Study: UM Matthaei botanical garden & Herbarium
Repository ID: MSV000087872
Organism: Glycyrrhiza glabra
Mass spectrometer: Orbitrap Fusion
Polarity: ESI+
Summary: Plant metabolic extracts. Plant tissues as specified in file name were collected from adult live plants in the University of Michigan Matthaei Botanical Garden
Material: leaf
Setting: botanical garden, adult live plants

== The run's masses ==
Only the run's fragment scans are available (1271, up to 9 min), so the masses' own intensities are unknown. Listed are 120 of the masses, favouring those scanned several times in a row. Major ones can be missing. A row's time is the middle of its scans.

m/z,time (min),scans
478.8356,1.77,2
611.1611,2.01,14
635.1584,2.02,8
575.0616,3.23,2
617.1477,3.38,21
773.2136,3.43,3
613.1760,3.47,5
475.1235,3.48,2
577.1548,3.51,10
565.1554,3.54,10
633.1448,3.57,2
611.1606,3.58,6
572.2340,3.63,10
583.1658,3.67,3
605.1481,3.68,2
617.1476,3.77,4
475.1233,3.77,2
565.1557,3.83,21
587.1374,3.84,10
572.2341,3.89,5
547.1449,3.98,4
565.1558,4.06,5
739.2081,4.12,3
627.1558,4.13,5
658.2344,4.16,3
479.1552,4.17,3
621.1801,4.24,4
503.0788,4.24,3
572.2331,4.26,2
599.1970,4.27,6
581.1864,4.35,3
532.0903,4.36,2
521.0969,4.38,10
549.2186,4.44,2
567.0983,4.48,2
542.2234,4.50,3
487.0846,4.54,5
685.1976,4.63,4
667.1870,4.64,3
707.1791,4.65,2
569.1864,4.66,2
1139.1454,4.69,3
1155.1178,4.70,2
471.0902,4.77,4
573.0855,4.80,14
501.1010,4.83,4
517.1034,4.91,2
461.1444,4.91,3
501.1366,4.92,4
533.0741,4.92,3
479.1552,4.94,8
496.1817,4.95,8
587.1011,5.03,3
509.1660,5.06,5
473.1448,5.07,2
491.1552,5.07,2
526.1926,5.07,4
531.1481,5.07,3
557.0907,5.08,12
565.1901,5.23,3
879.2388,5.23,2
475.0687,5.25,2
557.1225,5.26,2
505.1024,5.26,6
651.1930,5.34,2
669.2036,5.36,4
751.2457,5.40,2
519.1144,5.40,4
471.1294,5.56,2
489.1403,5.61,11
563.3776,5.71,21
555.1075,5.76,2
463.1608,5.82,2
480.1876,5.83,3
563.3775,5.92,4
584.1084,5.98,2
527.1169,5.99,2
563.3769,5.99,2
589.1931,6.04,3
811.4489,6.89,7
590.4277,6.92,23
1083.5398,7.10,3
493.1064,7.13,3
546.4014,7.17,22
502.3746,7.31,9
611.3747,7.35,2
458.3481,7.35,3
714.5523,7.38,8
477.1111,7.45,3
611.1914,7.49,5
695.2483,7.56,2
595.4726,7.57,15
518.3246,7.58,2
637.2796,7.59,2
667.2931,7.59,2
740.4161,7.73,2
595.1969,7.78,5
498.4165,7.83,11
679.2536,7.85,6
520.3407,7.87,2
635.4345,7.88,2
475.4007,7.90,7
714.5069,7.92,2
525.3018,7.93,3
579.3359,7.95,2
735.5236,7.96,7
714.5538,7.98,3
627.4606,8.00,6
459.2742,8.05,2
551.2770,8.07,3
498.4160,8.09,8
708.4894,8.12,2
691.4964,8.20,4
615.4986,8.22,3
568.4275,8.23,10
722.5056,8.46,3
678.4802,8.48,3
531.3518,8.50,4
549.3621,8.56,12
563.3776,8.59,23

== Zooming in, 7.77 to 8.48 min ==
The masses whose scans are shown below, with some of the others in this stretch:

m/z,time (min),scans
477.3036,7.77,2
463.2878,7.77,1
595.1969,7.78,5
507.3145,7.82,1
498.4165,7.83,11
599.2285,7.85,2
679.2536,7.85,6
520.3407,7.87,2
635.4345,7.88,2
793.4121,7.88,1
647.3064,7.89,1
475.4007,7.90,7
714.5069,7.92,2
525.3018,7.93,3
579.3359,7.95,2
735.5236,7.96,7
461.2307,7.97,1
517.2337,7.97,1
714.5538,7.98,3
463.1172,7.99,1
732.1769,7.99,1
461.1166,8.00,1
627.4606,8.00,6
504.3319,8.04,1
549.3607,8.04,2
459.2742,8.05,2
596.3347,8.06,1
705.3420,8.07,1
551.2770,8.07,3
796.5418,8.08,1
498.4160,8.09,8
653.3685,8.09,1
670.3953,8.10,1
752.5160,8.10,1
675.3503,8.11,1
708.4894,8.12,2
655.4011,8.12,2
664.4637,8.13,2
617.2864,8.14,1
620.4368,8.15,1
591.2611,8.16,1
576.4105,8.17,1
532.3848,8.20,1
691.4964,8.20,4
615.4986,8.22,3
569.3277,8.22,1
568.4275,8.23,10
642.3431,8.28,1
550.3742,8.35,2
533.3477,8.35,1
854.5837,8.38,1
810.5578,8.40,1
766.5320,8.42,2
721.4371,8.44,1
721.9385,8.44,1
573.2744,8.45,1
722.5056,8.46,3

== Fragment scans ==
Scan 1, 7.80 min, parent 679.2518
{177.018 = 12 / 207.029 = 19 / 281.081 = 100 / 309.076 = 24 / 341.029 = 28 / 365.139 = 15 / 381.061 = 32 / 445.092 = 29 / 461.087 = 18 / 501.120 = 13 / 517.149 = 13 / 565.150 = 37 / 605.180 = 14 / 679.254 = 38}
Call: Best ion formula, uncertain: C40H39O10+.
Fragment ions: 679.254 C40H39O10+ precursor | 605.180 C36H29O9+ loss of C4H10O | 565.150 C33H25O9+ | 517.149 C29H25O9+ | 501.120 C28H21O9+ | 461.087 C25H17O9+ | 445.092 C25H17O8+ | 381.061 C20H13O8+ | 365.139 C22H21O5+ | 341.029 C17H9O8+ | 309.076 C18H13O5+ | 281.081 C17H13O4+ | 207.029 C10H7O5+ | 177.018 C9H5O4+

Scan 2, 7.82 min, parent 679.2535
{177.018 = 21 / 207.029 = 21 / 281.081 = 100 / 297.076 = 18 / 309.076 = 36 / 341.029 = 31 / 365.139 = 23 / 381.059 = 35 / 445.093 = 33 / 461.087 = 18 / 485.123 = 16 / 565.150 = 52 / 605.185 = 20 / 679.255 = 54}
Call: Best ion formula, uncertain: C40H39O10+.
Fragment ions: 679.255 C40H39O10+ precursor | 565.150 C33H25O9+ | 485.123 C28H21O8+ | 461.087 C25H17O9+ | 445.093 C25H17O8+ | 381.059 C20H13O8+ | 365.139 C22H21O5+ | 341.029 C17H9O8+ | 309.076 C18H13O5+ | 297.076 C17H13O5+ | 281.081 C17H13O4+ | 207.029 C10H7O5+ | 177.018 C9H5O4+

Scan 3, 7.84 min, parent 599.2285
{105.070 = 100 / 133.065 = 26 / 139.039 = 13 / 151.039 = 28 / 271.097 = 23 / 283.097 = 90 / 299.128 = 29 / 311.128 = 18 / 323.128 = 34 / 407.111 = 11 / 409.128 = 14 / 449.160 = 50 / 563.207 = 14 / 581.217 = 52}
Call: Losses from the precursor: H2O to 581.217, 2 H2O to 563.207. Formula candidates: C35H35O9+, score 0.61; C23H39N2O16+, score 0.32. The first would be C35H34O9 as [M+H]+. Under C35H35O9+: fragments: 581.217 C35H33O8+, 563.207 C35H31O7+, 449.160 C26H25O7+, 409.128 C23H21O7+, 407.111 C23H19O7+, 323.128 C20H19O4+, 311.128 C19H19O4+, 299.128 C18H19O4+, 283.097 C17H15O4+, 271.097 C16H15O4+, 151.039 C8H7O3+, 139.039 C7H7O3+, 133.065 C9H9O+, 105.070 C8H9+.

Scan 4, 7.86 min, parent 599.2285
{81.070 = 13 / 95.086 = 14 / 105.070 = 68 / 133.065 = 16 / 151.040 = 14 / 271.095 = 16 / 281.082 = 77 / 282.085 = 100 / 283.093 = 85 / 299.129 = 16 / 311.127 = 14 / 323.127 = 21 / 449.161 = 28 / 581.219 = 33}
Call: Losses from the precursor: H2O to 581.219. Formula candidates: C23H39N2O16+, score 0.73. Under C23H39N2O16+: peaks explained: 581.219 C23H37N2O15+, 449.161 C14H29N2O14+, 323.127 C20H19O4+, 311.127 C19H19O4+, 299.129 C18H19O4+, 283.093 C12H15N2O6+, 281.082 C17H13O4+, 271.095 C16H15O4+, 151.040 C8H7O3+, 133.065 C9H9O+, 105.070 C8H9+, 95.086 C7H11+, 81.070 C6H9+.

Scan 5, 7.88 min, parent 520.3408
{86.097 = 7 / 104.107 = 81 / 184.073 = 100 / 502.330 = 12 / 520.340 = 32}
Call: Fragments are those of a lysophosphatidylcholine. Mass fits LPC 18:2, C26H50NO7P, as [M+H]+. Double-bond position and branching are not determined.
Fragment ions: 520.340 C26H51NO7P+ precursor | 502.330 C26H49NO6P+ loss of H2O | 184.073 C5H15NO4P+ | 104.107 C5H14NO+ | 86.097 C5H12N+

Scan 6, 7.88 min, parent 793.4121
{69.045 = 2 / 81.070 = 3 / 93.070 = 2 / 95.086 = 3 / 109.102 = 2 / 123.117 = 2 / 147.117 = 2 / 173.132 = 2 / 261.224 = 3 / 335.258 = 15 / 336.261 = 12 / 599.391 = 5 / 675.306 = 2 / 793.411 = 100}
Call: Small ions: 173.132 C13H17+, 147.117 C11H15+, 123.117 C9H15+, 109.102 C8H13+, 95.086 C7H11+, 93.070 C7H9+, 81.070 C6H9+, 69.045 C3H5N2+.

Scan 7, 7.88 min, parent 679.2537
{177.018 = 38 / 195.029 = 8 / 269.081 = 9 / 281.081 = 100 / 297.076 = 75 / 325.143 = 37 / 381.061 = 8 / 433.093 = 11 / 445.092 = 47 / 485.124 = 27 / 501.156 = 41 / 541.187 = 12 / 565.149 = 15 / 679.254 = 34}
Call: Best ion formula, uncertain: C40H39O10+.
Fragment ions: 679.254 C40H39O10+ precursor | 565.149 C33H25O9+ | 541.187 C32H29O8+ | 501.156 C29H25O8+ | 485.124 C28H21O8+ | 445.092 C25H17O8+ | 433.093 C24H17O8+ | 381.061 C20H13O8+ | 325.143 C20H21O4+ | 297.076 C17H13O5+ | 281.081 C17H13O4+ | 269.081 C16H13O4+ | 195.029 C9H7O5+ | 177.018 C9H5O4+

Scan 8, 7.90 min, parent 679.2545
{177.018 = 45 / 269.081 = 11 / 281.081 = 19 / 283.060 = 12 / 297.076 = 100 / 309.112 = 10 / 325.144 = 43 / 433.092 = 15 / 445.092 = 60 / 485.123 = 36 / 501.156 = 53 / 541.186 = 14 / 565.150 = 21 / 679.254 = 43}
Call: Best ion formula, uncertain: C40H39O10+.
Fragment ions: 679.254 C40H39O10+ precursor | 565.150 C33H25O9+ | 541.186 C32H29O8+ | 501.156 C29H25O8+ | 485.123 C28H21O8+ | 445.092 C25H17O8+ | 433.092 C24H17O8+ | 325.144 C20H21O4+ | 309.112 C19H17O4+ | 297.076 C17H13O5+ | 283.060 C16H11O5+ | 281.081 C17H13O4+ | 269.081 C16H13O4+ | 177.018 C9H5O4+

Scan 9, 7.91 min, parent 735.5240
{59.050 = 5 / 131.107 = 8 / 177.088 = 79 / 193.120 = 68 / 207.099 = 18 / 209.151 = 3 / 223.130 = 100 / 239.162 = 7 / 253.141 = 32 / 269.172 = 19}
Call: Ion C37H76NaO12+, likely [M+Na]+ of C37H76O12; structure open. Another ion of the same compound would help confirm this.
Fragment ions: 269.172 C13H26NaO4+ | 239.162 C12H24NaO3+ | 131.107 C7H15O2+ | 59.050 C3H7O+

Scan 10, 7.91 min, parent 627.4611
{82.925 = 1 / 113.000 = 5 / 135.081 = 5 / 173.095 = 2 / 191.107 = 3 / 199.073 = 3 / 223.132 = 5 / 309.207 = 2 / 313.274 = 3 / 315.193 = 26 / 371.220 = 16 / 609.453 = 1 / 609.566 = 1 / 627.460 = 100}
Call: Best ion formula, uncertain: C37H64NaO6+.
Fragment ions: 627.460 C37H64NaO6+ precursor | 371.220 C21H32NaO4+ | 315.193 C18H28NaO3+ | 313.274 C19H37O3+ | 309.207 C18H29O4+ | 223.132 C13H19O3+ | 199.073 C11H12NaO2+ | 191.107 C12H15O2+ | 173.095 C12H13O+ | 135.081 C9H11O+

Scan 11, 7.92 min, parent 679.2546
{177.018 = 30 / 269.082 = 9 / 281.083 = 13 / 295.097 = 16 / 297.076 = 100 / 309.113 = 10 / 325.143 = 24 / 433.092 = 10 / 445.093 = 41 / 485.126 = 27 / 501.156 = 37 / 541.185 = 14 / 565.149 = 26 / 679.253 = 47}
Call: Best ion formula, uncertain: C40H39O10+.
Fragment ions: 679.253 C40H39O10+ precursor | 565.149 C33H25O9+ | 541.185 C32H29O8+ | 501.156 C29H25O8+ | 485.126 C28H21O8+ | 445.093 C25H17O8+ | 433.092 C24H17O8+ | 325.143 C20H21O4+ | 309.113 C19H17O4+ | 297.076 C17H13O5+ | 295.097 C18H15O4+ | 269.082 C16H13O4+ | 177.018 C9H5O4+

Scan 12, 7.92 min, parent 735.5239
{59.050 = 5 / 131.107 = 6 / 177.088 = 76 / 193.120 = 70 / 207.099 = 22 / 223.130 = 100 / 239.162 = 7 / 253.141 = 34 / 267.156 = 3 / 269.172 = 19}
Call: Small ions: 131.107 C7H15O2+. Formula candidates: C37H76NaO12+, score 0.20.

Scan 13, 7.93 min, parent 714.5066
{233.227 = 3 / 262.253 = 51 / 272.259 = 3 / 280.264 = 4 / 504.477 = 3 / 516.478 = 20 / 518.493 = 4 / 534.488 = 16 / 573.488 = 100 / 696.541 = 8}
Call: Level 3: PE 34:3 | C39H72NO8P | [M+H]+. Only the total of carbons and double bonds is known.
Fragment ions: 573.488 C37H65O4+ | 534.488 C34H64NO3+ | 518.493 C34H64NO2+ | 516.478 C34H62NO2+ | 262.253 C18H32N+

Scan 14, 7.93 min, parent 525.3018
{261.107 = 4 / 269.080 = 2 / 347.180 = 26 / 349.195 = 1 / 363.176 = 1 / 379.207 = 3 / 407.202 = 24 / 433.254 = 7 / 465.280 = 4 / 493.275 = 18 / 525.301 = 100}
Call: Losses from the precursor: CH4O to 493.275, C2H4O2 to 465.280. Formula candidates: C23H45N2O11+, score 0.35.

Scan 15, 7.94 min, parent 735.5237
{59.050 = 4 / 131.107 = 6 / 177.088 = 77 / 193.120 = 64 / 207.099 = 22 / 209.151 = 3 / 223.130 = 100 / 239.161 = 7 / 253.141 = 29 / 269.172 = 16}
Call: Best ion formula, uncertain: C37H76NaO12+. Another ion of the same compound would help confirm this.
Fragment ions: 269.172 C13H26NaO4+ | 239.161 C12H24NaO3+ | 131.107 C7H15O2+

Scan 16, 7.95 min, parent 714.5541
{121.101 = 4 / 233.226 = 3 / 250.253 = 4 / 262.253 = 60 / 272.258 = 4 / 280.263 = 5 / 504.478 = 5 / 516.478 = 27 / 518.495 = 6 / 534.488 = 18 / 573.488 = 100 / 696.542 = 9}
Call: A weak lead: HexCer 34:2;O3, C40H75NO9, [M+H]+.
Fragment ions: 696.542 C40H74NO8+ loss of H2O | 573.488 C37H65O4+ | 534.488 C34H64NO3+ | 518.495 C34H64NO2+ | 516.478 C34H62NO2+ | 504.478 C33H62NO2+ | 280.263 C18H34NO+ | 272.258 C16H34NO2+ | 262.253 C18H32N+

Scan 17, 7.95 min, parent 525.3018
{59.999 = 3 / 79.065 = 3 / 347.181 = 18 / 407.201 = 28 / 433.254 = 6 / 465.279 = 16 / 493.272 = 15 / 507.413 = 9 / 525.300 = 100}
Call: Formula candidates: C35H41O4+, score 0.11.

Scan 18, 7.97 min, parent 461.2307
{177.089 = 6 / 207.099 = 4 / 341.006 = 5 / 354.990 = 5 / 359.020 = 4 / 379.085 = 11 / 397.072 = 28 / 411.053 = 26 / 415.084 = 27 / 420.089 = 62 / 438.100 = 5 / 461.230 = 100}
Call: Best ion formula, uncertain: C27H34NaO5+. Another ion of the same compound would help confirm this. Much of the strong signal is not assigned to this ion.

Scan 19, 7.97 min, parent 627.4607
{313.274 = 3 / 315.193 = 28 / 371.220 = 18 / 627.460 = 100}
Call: Best ion formula, uncertain: C37H64NaO6+.
Fragment ions: 627.460 C37H64NaO6+ precursor | 371.220 C21H32NaO4+ | 315.193 C18H28NaO3+ | 313.274 C19H37O3+

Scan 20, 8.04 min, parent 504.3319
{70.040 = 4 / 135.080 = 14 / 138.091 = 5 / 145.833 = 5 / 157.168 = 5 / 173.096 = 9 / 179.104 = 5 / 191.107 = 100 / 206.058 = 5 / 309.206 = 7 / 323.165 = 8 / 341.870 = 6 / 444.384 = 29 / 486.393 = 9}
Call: Ion C29H46NO6+, likely [M+NH4]+ of C29H42O6; structure open.
Fragment ions: 309.206 C18H29O4+ | 191.107 C12H15O2+ | 173.096 C12H13O+ | 135.080 C9H11O+

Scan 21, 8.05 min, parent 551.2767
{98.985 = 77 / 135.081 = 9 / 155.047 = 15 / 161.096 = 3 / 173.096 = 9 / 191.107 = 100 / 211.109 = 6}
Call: Ion formula C29H44O8P+; adduct and structure open.
Fragment ions: 211.109 C8H20O4P+ | 191.107 C12H15O2+ | 173.096 C12H13O+ | 155.047 C4H12O4P+ | 135.081 C9H11O+ | 98.985 H4O4P+

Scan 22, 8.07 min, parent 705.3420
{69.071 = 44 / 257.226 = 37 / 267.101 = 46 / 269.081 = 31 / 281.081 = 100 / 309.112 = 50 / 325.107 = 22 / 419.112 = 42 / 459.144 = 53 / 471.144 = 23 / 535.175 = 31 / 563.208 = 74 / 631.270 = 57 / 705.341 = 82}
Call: Formula candidates: C44H49O8+, score 0.72; C36H53N2O10S+, score 0.10. The first would be C44H48O8 as [M+H]+. Under C44H49O8+: assigned ions: 631.270 C40H39O7+, 563.208 C35H31O7+, 535.175 C33H27O7+, 471.144 C28H23O7+, 459.144 C27H23O7+, 419.112 C24H19O7+, 325.107 C19H17O5+, 309.112 C19H17O4+, 281.081 C17H13O4+, 269.081 C16H13O4+, 267.101 C17H15O3+, 257.226 C19H29+, 69.071 C5H9+.

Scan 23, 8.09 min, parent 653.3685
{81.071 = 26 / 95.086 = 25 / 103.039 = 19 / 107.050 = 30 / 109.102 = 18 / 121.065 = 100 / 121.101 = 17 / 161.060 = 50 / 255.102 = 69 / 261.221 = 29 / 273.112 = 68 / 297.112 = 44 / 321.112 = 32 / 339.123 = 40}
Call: Formula candidates: C38H53O9+, score 0.76. The first would be C38H52O9 as [M+H]+. Under C38H53O9+: fragment formulas: 339.123 C20H19O5+, 321.112 C20H17O4+, 297.112 C18H17O4+, 273.112 C16H17O4+, 261.221 C18H29O+, 255.102 C16H15O3+, 161.060 C10H9O2+, 121.101 C9H13+, 121.065 C8H9O+, 109.102 C8H13+, 107.050 C7H7O+, 103.039 C4H7O3+, 95.086 C7H11+, 81.071 C6H9+.

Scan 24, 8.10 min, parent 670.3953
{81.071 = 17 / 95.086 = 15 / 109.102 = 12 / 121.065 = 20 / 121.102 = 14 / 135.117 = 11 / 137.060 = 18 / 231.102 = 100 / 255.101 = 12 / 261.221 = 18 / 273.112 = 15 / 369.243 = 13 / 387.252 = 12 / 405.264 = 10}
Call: Formula candidates: C38H56NO9+, score 0.56. The first would be C38H55NO9 as [M+H]+. Under C38H56NO9+: assigned product ions: 405.264 C24H37O5+, 387.252 C24H35O4+, 369.243 C24H33O3+, 273.112 C16H17O4+, 261.221 C18H29O+, 255.101 C16H15O3+, 231.102 C14H15O3+, 137.060 C8H9O2+, 135.117 C10H15+, 121.102 C9H13+, 121.065 C8H9O+, 109.102 C8H13+, 95.086 C7H11+, 81.071 C6H9+.

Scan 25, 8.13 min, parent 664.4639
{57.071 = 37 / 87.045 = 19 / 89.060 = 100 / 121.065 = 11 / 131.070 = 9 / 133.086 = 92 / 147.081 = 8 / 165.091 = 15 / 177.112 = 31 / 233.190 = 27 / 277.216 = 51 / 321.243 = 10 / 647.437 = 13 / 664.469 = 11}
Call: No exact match. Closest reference: Nonoxynol-9, CCCCCCCCCc1ccc(OCCOCCOCCOCCOCCOCCOCCOCCOCCO)cc1 ([M+NH4]+ 634.4525), shifted by +30.0106 (+CH2O). Ion C34H66NO11+, neutral C34H62O11. The link is tentative.
Fragment ions: 664.469 C34H66NO11+ precursor | 647.437 C34H63O11+ loss of NH3 | 321.243 C20H33O3+ | 277.216 C18H29O2+ | 177.112 C8H17O4+ | 165.091 C10H13O2+ | 147.081 C10H11O+ | 133.086 C6H13O3+ | 131.070 C6H11O3+ | 121.065 C8H9O+ | 89.060 C4H9O2+ | 87.045 C4H7O2+ | 57.071 C4H9+

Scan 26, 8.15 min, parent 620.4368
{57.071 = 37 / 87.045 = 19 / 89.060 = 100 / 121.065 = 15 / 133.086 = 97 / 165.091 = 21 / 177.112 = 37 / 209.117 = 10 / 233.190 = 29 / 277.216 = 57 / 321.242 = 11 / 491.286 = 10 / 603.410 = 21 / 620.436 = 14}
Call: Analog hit: Nonoxynol-9 | CCCCCCCCCc1ccc(OCCOCCOCCOCCOCCOCCOCCOCCOCCO)cc1 | [M+NH4]+ | delta -14.0157 | -CH2. So [M+NH4]+ of C32H58O10. Most simply one CH2 fewer (demethylated form or lower homolog), position undetermined. Treat the relationship as a lead only.
Fragment ions: 620.436 C32H62NO10+ precursor | 603.410 C32H59O10+ loss of NH3 | 491.286 C24H43O10+ | 321.242 C20H33O3+ | 277.216 C18H29O2+ | 233.190 C16H25O+ | 209.117 C12H17O3+ | 177.112 C8H17O4+ | 165.091 C10H13O2+ | 133.086 C6H13O3+ | 121.065 C8H9O+ | 89.060 C4H9O2+ | 87.045 C4H7O2+ | 57.071 C4H9+

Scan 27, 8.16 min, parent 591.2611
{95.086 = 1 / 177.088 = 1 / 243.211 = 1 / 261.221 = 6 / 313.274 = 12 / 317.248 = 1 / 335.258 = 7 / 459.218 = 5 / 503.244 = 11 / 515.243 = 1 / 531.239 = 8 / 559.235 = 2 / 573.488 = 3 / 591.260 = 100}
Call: Losses from the precursor: CH4O to 559.235, C2H4O2 to 531.239, C5H8O4 to 459.218. Small ions: 95.086 C7H11+. Formula candidates: C22H43N2O16+, score 0.49; C34H39O9+, score 0.10.

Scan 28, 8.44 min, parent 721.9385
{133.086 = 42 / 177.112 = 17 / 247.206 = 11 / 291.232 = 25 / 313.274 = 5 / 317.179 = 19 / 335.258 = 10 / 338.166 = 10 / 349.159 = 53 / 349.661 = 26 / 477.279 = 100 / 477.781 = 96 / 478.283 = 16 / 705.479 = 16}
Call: Small ions: 133.086 C6H13O3+. Often a marker: 133.086 (polyethylene glycol unit); isomers are possible.

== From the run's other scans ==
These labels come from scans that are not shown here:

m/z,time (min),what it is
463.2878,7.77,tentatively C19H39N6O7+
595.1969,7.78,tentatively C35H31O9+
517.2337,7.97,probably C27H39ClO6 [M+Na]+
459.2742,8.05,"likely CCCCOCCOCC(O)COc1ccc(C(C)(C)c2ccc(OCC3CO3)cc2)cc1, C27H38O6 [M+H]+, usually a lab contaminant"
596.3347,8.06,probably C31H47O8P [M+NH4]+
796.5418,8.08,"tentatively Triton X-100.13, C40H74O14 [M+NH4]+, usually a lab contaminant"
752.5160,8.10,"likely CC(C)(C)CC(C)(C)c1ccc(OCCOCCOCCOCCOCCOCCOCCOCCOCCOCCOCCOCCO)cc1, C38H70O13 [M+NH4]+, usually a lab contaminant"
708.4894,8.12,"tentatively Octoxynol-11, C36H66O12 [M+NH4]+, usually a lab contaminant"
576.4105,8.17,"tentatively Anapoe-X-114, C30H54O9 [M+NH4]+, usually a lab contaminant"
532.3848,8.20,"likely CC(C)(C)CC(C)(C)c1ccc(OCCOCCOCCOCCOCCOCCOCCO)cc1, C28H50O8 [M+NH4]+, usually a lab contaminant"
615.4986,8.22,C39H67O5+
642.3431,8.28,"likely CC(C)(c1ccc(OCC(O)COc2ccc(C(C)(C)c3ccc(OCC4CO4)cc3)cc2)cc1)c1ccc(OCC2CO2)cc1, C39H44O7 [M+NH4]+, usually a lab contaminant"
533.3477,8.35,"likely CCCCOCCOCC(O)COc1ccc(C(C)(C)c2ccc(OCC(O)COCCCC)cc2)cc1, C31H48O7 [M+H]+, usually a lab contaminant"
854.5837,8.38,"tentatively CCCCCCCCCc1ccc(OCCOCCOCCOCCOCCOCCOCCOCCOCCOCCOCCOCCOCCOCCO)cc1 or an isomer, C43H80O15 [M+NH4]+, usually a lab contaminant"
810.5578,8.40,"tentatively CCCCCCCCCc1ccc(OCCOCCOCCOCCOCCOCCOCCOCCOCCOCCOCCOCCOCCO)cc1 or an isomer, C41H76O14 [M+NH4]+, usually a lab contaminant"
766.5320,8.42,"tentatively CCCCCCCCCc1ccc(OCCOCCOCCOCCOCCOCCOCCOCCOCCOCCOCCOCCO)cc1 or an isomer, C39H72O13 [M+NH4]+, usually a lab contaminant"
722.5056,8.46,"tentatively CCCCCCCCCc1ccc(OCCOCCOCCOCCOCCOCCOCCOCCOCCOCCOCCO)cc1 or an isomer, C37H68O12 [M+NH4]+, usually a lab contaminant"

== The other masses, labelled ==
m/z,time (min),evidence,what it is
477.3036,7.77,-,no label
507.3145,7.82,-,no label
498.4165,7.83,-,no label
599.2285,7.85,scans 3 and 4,no label
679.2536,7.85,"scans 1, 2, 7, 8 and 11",tentatively C40H39O10+
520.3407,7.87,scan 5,"LPC 18:2, C26H50NO7P [M+H]+"
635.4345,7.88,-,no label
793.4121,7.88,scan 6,no label
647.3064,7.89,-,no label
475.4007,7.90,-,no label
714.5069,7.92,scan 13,"PE 34:3, C39H72NO8P [M+H]+"
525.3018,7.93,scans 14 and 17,no label
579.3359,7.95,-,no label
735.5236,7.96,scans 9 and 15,probably C37H76O12 [M+Na]+
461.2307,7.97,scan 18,tentatively C27H34NaO5+ (the spectrum may be mixed)
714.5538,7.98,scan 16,"tentatively HexCer 34:2;O3, C40H75NO9 [M+H]+"
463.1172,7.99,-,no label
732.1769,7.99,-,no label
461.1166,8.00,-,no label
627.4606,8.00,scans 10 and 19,tentatively C37H64NaO6+
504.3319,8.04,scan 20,probably C29H42O6 [M+NH4]+
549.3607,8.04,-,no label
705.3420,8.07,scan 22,no label
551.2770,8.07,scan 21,C29H44O8P+
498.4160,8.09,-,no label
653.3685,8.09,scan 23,no label
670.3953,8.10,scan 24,no label
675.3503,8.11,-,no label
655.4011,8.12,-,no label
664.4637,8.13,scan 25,"probably C34H62O11 [M+NH4]+, in a PEG-type series, so probably a contaminant"
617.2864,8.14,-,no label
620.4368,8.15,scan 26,"probably C32H58O10 [M+NH4]+, in a PEG-type series, so probably a contaminant"
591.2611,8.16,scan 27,no label
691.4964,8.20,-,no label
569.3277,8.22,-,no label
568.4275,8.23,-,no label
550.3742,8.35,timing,"probably [M+NH4]+ of the molecule that gives 533.3477 (C31H48O7), usually a lab contaminant"
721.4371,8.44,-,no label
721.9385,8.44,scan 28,no label
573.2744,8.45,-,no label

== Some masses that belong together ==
- At 8.35 min, 2 masses probably come from one molecule, likely CCCCOCCOCC(O)COc1ccc(C(C)(C)c2ccc(OCC(O)COCCCC)cc2)cc1 (C31H48O7), usually a lab contaminant: 533.3477 [M+H]+ and 550.3742 [M+NH4]+.